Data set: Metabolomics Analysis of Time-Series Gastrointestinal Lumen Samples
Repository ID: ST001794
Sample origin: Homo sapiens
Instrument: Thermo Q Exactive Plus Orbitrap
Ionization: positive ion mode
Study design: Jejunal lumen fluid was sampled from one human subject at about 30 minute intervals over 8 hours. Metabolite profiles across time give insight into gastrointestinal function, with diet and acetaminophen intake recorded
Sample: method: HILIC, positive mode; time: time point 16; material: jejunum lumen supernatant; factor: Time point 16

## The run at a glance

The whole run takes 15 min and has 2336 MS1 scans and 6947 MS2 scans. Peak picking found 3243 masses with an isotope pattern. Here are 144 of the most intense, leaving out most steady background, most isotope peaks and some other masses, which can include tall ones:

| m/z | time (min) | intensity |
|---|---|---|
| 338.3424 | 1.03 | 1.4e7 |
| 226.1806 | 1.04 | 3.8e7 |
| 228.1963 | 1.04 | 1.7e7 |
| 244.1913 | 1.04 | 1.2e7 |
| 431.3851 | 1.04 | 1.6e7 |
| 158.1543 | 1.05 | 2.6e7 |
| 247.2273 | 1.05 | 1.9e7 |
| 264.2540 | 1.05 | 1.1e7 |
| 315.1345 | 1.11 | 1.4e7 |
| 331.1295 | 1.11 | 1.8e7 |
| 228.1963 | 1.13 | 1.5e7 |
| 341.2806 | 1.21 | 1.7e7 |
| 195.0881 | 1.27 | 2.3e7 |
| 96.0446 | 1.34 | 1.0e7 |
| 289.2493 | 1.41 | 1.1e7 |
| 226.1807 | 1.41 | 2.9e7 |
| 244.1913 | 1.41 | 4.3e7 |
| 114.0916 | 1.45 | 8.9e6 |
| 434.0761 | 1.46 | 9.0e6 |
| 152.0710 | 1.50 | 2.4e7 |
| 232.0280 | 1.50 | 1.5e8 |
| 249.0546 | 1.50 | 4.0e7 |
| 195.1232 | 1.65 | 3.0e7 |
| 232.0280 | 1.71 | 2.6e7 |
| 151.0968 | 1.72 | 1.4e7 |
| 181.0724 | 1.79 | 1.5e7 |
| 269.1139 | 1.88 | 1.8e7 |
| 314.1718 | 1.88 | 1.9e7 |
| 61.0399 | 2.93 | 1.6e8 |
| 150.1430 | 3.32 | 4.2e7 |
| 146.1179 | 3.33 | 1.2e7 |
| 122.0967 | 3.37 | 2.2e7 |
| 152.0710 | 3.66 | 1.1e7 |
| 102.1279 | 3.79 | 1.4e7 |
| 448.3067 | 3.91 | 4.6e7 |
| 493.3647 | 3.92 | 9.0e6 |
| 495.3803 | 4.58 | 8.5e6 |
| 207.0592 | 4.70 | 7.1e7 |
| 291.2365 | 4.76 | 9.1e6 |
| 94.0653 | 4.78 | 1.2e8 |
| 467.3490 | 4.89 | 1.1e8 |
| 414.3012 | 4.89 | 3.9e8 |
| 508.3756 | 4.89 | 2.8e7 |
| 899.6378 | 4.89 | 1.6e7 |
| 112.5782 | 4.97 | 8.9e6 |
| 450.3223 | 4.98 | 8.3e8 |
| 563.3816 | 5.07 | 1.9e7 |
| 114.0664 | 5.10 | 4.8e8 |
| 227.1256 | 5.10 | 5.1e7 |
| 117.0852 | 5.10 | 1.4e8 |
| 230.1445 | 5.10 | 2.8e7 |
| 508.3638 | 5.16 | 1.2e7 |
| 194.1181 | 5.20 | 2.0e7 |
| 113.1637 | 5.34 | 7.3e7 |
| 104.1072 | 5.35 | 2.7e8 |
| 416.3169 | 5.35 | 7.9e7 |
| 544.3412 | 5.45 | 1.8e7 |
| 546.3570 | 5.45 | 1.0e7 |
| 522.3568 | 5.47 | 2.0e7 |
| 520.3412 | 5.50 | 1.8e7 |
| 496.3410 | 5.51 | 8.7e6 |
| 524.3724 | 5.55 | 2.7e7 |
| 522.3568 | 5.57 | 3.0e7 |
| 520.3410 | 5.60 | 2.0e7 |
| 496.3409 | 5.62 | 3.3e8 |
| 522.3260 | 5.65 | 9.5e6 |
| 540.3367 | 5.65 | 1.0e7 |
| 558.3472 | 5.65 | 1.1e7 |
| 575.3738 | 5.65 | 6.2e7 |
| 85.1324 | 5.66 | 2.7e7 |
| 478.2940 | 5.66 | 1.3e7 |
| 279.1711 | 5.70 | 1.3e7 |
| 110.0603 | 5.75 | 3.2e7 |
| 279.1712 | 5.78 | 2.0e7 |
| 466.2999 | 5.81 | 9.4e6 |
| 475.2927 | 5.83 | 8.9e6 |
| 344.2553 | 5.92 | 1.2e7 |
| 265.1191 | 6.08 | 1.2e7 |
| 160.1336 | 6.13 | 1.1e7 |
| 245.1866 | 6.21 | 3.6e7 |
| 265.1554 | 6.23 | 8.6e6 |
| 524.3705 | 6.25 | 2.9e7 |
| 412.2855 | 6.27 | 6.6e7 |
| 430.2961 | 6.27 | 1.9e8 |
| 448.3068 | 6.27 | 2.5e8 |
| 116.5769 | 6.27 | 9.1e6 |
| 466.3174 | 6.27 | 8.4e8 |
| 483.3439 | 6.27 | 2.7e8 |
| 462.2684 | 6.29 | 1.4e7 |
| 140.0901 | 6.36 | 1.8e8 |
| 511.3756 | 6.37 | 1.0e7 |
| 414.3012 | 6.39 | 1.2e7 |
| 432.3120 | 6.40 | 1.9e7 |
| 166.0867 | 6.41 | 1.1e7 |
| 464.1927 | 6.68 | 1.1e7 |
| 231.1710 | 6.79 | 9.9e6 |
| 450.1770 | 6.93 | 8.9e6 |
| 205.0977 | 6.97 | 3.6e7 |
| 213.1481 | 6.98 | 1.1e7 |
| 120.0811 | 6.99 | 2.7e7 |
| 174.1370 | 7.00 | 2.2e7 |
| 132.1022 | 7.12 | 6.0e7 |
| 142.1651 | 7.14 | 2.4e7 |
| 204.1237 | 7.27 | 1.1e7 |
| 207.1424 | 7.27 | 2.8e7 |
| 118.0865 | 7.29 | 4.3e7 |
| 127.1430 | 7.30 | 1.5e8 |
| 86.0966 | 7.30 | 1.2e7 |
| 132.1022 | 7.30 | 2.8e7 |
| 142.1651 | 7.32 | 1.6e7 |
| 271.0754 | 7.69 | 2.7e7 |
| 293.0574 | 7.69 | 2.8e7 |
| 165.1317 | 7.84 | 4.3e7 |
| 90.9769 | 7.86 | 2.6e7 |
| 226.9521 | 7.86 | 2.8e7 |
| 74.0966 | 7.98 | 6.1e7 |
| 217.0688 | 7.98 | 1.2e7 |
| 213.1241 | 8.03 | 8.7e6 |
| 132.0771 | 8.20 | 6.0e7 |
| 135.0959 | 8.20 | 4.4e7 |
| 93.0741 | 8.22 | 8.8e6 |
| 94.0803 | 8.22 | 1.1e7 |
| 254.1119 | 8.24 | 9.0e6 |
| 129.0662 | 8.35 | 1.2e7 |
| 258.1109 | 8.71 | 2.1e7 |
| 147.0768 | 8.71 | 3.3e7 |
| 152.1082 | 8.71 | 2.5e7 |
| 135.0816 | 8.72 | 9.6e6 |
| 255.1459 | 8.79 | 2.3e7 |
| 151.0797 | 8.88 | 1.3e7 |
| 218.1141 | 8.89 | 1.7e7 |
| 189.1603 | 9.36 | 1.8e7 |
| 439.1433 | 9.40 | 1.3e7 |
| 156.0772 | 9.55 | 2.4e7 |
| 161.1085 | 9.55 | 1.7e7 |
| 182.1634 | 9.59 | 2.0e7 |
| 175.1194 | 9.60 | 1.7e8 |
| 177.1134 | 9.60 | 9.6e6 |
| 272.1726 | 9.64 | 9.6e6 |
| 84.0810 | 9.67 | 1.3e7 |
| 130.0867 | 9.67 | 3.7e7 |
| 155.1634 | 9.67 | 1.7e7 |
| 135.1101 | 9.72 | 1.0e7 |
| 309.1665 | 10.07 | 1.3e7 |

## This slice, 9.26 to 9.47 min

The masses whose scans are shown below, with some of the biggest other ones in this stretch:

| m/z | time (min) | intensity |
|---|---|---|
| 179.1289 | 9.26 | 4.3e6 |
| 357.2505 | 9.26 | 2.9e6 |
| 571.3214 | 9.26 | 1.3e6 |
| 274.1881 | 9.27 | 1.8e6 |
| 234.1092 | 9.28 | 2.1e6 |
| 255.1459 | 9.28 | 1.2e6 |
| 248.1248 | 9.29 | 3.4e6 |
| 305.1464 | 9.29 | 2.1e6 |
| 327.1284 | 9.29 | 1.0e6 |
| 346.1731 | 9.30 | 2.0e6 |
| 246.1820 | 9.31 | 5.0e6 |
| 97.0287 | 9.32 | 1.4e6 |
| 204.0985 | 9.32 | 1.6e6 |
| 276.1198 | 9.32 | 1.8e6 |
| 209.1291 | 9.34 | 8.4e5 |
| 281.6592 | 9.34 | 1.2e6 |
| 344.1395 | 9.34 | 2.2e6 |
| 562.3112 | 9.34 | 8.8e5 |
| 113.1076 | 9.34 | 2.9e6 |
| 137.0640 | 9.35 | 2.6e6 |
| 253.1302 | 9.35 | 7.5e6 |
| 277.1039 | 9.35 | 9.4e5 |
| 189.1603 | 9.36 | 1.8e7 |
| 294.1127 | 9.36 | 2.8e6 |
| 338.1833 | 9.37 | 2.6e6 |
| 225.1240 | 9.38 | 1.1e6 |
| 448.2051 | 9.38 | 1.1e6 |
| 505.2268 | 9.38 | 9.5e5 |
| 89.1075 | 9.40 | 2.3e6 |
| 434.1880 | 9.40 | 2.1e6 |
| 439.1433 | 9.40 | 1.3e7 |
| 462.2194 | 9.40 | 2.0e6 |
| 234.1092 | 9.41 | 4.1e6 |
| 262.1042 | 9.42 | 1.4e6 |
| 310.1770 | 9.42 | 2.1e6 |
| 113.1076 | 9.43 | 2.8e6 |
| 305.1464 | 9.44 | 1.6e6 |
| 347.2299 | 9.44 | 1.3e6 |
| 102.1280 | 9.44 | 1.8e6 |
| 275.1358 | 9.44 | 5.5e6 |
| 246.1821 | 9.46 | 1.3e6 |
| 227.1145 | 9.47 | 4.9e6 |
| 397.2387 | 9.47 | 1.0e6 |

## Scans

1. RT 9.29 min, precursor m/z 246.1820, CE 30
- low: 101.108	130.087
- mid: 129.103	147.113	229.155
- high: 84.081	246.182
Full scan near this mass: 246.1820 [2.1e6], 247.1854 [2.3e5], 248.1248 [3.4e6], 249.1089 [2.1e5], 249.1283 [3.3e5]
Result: Ion C11H24N3O3+, likely [M+H]+ of C11H23N3O3; structure open. Estimated probability 0.99.
Fragment ions: 246.182 C11H24N3O3+ (precursor); 229.155 C11H21N2O3+; 147.113 C6H15N2O2+; 129.103 C6H13N2O+; 101.108 C5H13N2+; 84.081 C5H10N+

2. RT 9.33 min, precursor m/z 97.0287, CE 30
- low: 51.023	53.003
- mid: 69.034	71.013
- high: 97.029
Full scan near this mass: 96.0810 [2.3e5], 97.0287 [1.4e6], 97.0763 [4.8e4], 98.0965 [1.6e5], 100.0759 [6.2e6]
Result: Ion C5H5O2+, likely [M+H]+ of C5H4O2; structure open. Estimated probability 0.87.
Fragment ions: 97.029 C5H5O2+ (precursor); 71.013 C3H3O2+; 69.034 C4H5O+; 53.003 C3HO+; 51.023 C4H3+
Possible structures for C5H4O2 [M+H]+ (probability): 4-Pyrone, O=c1ccocc1 14%; 2,5-dioxabicyclo[4.1.0]hepta-1(6),3-diene, C1=COC2=C(C2)O1 5%; something else 81%

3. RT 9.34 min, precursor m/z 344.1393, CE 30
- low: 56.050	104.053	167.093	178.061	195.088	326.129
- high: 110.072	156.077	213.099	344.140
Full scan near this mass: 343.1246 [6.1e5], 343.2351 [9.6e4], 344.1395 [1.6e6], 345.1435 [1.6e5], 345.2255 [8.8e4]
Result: Tentatively CSCCC(N)C(=O)NCC(=O)NC(Cc1cnc[nH]1)C(=O)O or a related isomer (C13H21N5O4S, [M+H]+). Estimated probability 0.61.
Fragment ions: 344.140 C13H22N5O4S+ (precursor); 213.099 C8H13N4O3+; 195.088 C8H11N4O2+; 167.093 C7H11N4O+; 156.077 C6H10N3O2+; 110.072 C5H8N3+; 104.053 C4H10NS+; 56.050 C3H6N+

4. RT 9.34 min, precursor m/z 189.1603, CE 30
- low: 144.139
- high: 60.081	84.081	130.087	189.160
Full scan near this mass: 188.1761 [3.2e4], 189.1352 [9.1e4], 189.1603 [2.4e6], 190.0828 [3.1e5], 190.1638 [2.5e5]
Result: The ion is C9H21N2O2+. Estimated probability 1.00. Class: Carboxylic acids and derivatives.
Fragment ions: 189.160 C9H21N2O2+ (precursor); 144.139 C8H18NO+; 130.087 C6H12NO2+; 84.081 C5H10N+; 60.081 C3H10N+

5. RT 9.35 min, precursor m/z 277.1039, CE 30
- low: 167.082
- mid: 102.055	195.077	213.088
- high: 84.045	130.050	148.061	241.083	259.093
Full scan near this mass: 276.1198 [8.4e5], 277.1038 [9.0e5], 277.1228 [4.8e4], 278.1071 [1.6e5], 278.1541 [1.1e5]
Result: Ion C10H17N2O7+, likely [M+H]+ of C10H16N2O7; structure open. Estimated probability 0.93.
Fragment ions: 259.093 C10H15N2O6+; 241.083 C10H13N2O5+; 213.088 C9H13N2O4+; 195.077 C9H11N2O3+; 167.082 C8H11N2O2+; 148.061 C5H10NO4+; 130.050 C5H8NO3+; 102.055 C4H8NO2+; 84.045 C4H6NO+
Possible structures for C10H16N2O7 [M+H]+ (probability): Glu-glu, NC(CCC(=O)O)C(=O)NC(CCC(=O)O)C(=O)O 19%; .gamma.-Glutamyl-L-glutamic Acid, NC(CCC(=O)NC(CCC(=O)O)C(=O)O)C(=O)O 4%; something else 77%

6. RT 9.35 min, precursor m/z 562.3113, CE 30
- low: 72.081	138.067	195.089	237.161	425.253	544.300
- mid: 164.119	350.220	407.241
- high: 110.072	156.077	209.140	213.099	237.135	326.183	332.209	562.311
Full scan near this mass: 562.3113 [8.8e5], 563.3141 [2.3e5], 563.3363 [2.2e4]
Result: Ion C25H40N9O6+, likely [M+H]+ of C25H39N9O6; structure open. Estimated probability 0.99.
Fragment ions: 562.311 C25H40N9O6+ (precursor); 544.300 C25H38N9O5+; 425.253 C19H33N6O5+; 407.241 C19H31N6O4+; 350.220 C17H28N5O3+; 332.209 C17H26N5O2+; 326.183 C14H24N5O4+; 237.135 C11H17N4O2+; 213.099 C8H13N4O3+; 209.140 C10H17N4O+; 195.089 C8H11N4O2+; 164.119 C9H14N3+; 156.077 C6H10N3O2+; 138.067 C6H8N3O+; 110.072 C5H8N3+
Possible structures for C25H39N9O6 [M+H]+ (probability): CC(C)CC(NC(=O)C(NC(=O)C(N)Cc1cnc[nH]1)C(C)C)C(=O)NCC(=O)NC(Cc1cnc[nH]1)C(=O)O (in silico) 14%; CCC(C)C(NC(=O)C(NC(=O)C(N)Cc1cnc[nH]1)C(C)C)C(=O)NCC(=O)NC(Cc1cnc[nH]1)C(=O)O (in silico) 4%; something else 82%

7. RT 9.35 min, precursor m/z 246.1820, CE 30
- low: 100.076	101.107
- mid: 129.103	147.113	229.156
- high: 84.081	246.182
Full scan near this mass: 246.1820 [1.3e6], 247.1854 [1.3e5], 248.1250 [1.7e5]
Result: Ion C11H24N3O3+, likely [M+H]+ of C11H23N3O3; structure open. Estimated probability 0.98.
Fragment ions: 246.182 C11H24N3O3+ (precursor); 229.156 C11H21N2O3+; 147.113 C6H15N2O2+; 129.103 C6H13N2O+; 101.107 C5H13N2+; 100.076 C5H10NO+; 84.081 C5H10N+

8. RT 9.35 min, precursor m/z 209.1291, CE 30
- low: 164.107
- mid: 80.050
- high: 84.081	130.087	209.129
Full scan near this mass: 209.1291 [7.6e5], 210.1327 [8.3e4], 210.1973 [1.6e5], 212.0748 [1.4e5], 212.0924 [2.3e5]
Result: The ion is C11H17N2O2+. Estimated probability 1.00.
Fragment ions: 209.129 C11H17N2O2+ (precursor); 130.087 C6H12NO2+; 84.081 C5H10N+; 80.050 C5H6N+

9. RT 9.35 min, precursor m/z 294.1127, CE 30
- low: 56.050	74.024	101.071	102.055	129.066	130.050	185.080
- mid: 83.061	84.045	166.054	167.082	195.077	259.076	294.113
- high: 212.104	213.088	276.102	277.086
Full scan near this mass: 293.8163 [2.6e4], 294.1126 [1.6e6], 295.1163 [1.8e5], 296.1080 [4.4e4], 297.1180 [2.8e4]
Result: Ion C10H20N3O5S+, likely [M+H]+ of C10H19N3O5S; structure open. Estimated probability 1.00.
Fragment ions: 294.113 C10H20N3O5S+ (precursor); 277.086 C10H17N2O5S+; 276.102 C10H18N3O4S+; 259.076 C10H15N2O4S+; 213.088 C9H13N2O4+; 212.104 C9H14N3O3+; 195.077 C9H11N2O3+; 167.082 C8H11N2O2+; 166.054 C5H12NO3S+; 130.050 C5H8NO3+; 102.055 C4H8NO2+; 101.071 C4H9N2O+; 84.045 C4H6NO+; 83.061 C4H7N2+; 56.050 C3H6N+
Possible structures for C10H19N3O5S [M+H]+ (probability): CS(=O)CCC(NC(=O)C(N)CCC(N)=O)C(=O)O 18%; something else 82%

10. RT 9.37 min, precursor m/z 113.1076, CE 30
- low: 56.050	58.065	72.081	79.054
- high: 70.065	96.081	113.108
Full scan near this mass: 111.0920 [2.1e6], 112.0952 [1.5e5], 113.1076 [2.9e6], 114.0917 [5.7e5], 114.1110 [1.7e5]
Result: The ion is C6H13N2+. Estimated probability 1.00.
Fragment ions: 113.108 C6H13N2+ (precursor); 96.081 C6H10N+; 72.081 C4H10N+; 70.065 C4H8N+; 58.065 C3H8N+; 56.050 C3H6N+

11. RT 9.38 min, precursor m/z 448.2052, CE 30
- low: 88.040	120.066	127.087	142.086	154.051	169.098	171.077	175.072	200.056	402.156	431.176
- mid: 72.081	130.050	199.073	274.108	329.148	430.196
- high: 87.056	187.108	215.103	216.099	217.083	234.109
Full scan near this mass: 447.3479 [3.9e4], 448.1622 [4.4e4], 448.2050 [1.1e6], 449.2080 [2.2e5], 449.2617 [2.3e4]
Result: Ion C17H30N5O9+, likely [M+H]+ of C17H29N5O9; structure open. Estimated probability 1.00.
Fragment ions: 329.148 C15H23NO7+•; 274.108 C15H16NO4+; 234.109 C8H16N3O5+; 217.083 C8H13N2O5+; 216.099 C8H14N3O4+; 215.103 C9H15N2O4+; 200.056 C8H10NO5+; 187.108 C8H15N2O3+; 175.072 C6H11N2O4+; 171.077 C7H11N2O3+; 169.098 C8H13N2O2+; 154.051 C7H8NO3+; 142.086 C7H12NO2+; 130.050 C5H8NO3+; 127.087 C6H11N2O+; 120.066 C4H10NO3+; 88.040 C3H6NO2+; 87.056 C3H7N2O+; 72.081 C4H10N+
Possible structures for C17H29N5O9 [M+H]+ (probability): CC(C)C(NC(=O)C(N)CC(=O)O)C(=O)NC(CC(N)=O)C(=O)NC(C(=O)O)C(C)O (in silico) 18%; something else 82%

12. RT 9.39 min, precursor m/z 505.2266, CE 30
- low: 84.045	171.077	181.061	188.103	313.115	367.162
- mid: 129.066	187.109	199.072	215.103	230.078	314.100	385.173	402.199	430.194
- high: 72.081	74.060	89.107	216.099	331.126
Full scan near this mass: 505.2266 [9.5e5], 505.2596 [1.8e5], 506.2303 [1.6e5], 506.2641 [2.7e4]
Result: Ion C19H33N6O10+, likely [M+H]+ of C19H32N6O10; structure open. Estimated probability 1.00.
Fragment ions: 430.194 C17H28N5O8+; 402.199 C16H28N5O7+; 385.173 C16H25N4O7+; 367.162 C16H23N4O6+; 331.126 C12H19N4O7+; 314.100 C14H18O8+•; 313.115 C12H17N4O6+; 230.078 C8H12N3O5+; 216.099 C8H14N3O4+; 215.103 C9H15N2O4+; 199.072 C8H11N2O4+; 188.103 C7H14N3O3+; 187.109 C8H15N2O3+; 181.061 C8H9N2O3+; 171.077 C7H11N2O3+; 129.066 C5H9N2O2+; 89.107 C4H13N2+; 84.045 C4H6NO+; 74.060 C3H8NO+; 72.081 C4H10N+
Possible structures for C19H32N6O10 [M+H]+ (probability): CC(C)C(NC(=O)C(CC(=O)O)NC(=O)C(CC(N)=O)NC(=O)C(N)C(C)O)C(=O)NCC(=O)O (in silico) 20%; something else 80%

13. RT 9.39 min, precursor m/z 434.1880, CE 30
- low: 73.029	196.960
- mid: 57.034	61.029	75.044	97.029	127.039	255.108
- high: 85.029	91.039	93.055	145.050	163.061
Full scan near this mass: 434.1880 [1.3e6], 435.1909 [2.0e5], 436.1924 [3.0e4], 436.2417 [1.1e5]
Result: Ion C15H32NO13+, likely [M+NH4]+ of C15H28O13; structure open. Estimated probability 0.99. Class: Glycerolipids.
Fragment ions: 255.108 C9H19O8+; 163.061 C6H11O5+; 145.050 C6H9O4+; 127.039 C6H7O3+; 97.029 C5H5O2+; 93.055 C3H9O3+; 91.039 C3H7O3+; 85.029 C4H5O2+; 75.044 C3H7O2+; 73.029 C3H5O2+; 61.029 C2H5O2+; 57.034 C3H5O+
Possible structures for C15H28O13 [M+NH4]+ (probability): OCC(O)COC1OC(COC2OC(CO)C(O)C(O)C2O)C(O)C(O)C1O 9%; OCC1OC(OCC(O)COC2OC(CO)C(O)C(O)C2O)C(O)C(O)C1O 5%; 2-(D-glucopyranosyloxy)-3-hydroxypropyl D-galactopyranoside, OCC(COC1OC(CO)C(O)C(O)C1O)OC1OC(CO)C(O)C(O)C1O 4%; something else 82%

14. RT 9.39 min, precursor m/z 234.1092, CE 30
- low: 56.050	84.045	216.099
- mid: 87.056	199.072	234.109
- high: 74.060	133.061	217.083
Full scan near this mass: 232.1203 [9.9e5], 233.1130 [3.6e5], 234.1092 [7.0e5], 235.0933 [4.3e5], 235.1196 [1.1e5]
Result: Ion C8H16N3O5+, likely [M+H]+ of C8H15N3O5; structure open. Estimated probability 1.00.
Fragment ions: 234.109 C8H16N3O5+ (precursor); 217.083 C8H13N2O5+; 216.099 C8H14N3O4+; 199.072 C8H11N2O4+; 133.061 C4H9N2O3+; 87.056 C3H7N2O+; 84.045 C4H6NO+; 74.060 C3H8NO+; 56.050 C3H6N+
Possible structures for C8H15N3O5 [M+H]+ (probability): Thr-Asn, CC(O)C(N)C(=O)NC(CC(N)=O)C(=O)O 49%; something else 51%

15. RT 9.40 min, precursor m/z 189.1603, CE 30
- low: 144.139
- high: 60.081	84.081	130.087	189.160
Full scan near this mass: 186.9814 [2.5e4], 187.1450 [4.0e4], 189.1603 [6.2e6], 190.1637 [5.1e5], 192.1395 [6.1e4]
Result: The ion is C9H21N2O2+. Estimated probability 1.00.
Fragment ions: 189.160 C9H21N2O2+ (precursor); 130.087 C6H12NO2+; 84.081 C5H10N+; 60.081 C3H10N+

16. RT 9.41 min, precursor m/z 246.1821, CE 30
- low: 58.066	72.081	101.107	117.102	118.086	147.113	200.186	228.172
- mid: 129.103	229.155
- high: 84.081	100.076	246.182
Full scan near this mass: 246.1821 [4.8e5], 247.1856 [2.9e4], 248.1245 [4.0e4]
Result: Level 3: related to the [M+H]+ ion of C4:0 N-Acyl Lysine, CCCC(=O)NCCCCC(N)C(=O)O, with +CH3N (+29.0265 Da). Formula C11H23N3O3, [M+H]+. The scaffold is a hypothesis.
Fragment ions: 246.182 C11H24N3O3+ (precursor); 229.155 C11H21N2O3+; 147.113 C6H15N2O2+; 129.103 C6H13N2O+; 118.086 C5H12NO2+; 117.102 C5H13N2O+; 101.107 C5H13N2+; 100.076 C5H10NO+; 84.081 C5H10N+

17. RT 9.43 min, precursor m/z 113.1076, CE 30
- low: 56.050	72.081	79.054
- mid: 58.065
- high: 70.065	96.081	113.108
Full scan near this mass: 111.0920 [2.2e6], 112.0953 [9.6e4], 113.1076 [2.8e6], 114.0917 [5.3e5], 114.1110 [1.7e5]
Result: The ion is C6H13N2+. Estimated probability 1.00.
Fragment ions: 113.108 C6H13N2+ (precursor); 96.081 C6H10N+; 72.081 C4H10N+; 70.065 C4H8N+; 58.065 C3H8N+; 56.050 C3H6N+

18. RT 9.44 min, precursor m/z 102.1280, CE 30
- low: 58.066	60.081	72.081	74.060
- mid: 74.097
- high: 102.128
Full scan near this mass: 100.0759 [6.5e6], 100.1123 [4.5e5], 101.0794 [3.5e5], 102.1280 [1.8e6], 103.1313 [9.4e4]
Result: The ion is C6H16N+. Estimated probability 1.00.
Fragment ions: 102.128 C6H16N+ (precursor); 74.097 C4H12N+; 72.081 C4H10N+; 60.081 C3H10N+; 58.066 C3H8N+

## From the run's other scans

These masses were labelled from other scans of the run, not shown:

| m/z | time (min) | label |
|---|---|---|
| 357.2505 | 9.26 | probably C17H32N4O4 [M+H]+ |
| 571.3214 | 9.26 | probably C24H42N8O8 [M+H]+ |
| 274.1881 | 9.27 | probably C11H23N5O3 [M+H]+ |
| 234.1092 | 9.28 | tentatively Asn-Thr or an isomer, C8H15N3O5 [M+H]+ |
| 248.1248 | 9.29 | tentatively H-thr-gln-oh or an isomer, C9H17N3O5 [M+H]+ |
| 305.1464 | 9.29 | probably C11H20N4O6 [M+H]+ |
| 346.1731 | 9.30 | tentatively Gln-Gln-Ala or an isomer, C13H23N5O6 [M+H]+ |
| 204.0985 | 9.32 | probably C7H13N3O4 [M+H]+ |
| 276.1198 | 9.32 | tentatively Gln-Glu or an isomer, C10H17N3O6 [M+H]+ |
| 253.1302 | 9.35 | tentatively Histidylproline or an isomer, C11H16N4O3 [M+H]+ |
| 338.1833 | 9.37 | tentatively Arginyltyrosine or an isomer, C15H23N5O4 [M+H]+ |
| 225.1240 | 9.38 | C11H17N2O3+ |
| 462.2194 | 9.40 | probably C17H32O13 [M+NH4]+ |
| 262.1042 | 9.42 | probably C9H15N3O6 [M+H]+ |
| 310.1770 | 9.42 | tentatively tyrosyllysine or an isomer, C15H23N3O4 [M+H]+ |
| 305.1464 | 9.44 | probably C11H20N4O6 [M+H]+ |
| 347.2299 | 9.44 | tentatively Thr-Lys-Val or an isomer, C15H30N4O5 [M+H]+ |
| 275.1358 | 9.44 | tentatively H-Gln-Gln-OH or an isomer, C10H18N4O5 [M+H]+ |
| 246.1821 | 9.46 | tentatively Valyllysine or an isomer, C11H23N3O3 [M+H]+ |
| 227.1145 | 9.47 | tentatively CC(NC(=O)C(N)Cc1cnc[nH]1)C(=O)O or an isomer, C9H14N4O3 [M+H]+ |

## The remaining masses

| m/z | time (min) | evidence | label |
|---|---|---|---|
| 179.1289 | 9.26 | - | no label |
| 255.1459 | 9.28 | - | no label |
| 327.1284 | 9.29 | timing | probably [M+Na]+ of the molecule that gives 305.1464 (C11H20N4O6) |
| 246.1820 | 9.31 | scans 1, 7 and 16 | probably C11H23N3O3 [M+H]+ |
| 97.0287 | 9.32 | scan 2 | probably C5H4O2 [M+H]+ |
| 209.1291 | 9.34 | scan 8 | C11H17N2O2+ |
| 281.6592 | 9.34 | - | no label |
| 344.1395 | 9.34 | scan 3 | tentatively CSCCC(N)C(=O)NCC(=O)NC(Cc1cnc[nH]1)C(=O)O or an isomer, C13H21N5O4S [M+H]+ |
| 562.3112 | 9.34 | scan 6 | probably C25H39N9O6 [M+H]+ |
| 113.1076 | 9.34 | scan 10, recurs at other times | C6H13N2+ (perhaps background, or a peak's tail) |
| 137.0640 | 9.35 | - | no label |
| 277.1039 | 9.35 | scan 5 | probably C10H16N2O7 [M+H]+ |
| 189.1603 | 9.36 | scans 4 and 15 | C9H21N2O2+ |
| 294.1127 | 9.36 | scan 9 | probably C10H19N3O5S [M+H]+ |
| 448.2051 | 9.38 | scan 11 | probably C17H29N5O9 [M+H]+ |
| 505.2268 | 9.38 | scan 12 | probably C19H32N6O10 [M+H]+ |
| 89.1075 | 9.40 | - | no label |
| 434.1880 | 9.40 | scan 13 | probably C15H28O13 [M+NH4]+ |
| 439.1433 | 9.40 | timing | probably [M+Na]+ of the molecule that gives 434.1880 (C15H28O13) |
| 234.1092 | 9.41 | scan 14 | probably C8H15N3O5 [M+H]+ |
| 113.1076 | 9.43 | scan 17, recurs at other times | C6H13N2+ (perhaps background, or a peak's tail) |
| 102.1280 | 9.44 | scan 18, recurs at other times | C6H16N+ (perhaps background, or a peak's tail) |
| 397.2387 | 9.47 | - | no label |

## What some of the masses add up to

- At 9.29 min, 2 masses probably come from one molecule, C11H20N4O6: 305.1464 [M+H]+ and 327.1284 [M+Na]+.
- At 9.40 min, 2 masses probably come from one molecule, C15H28O13: 434.1880 [M+NH4]+ and 439.1433 [M+Na]+.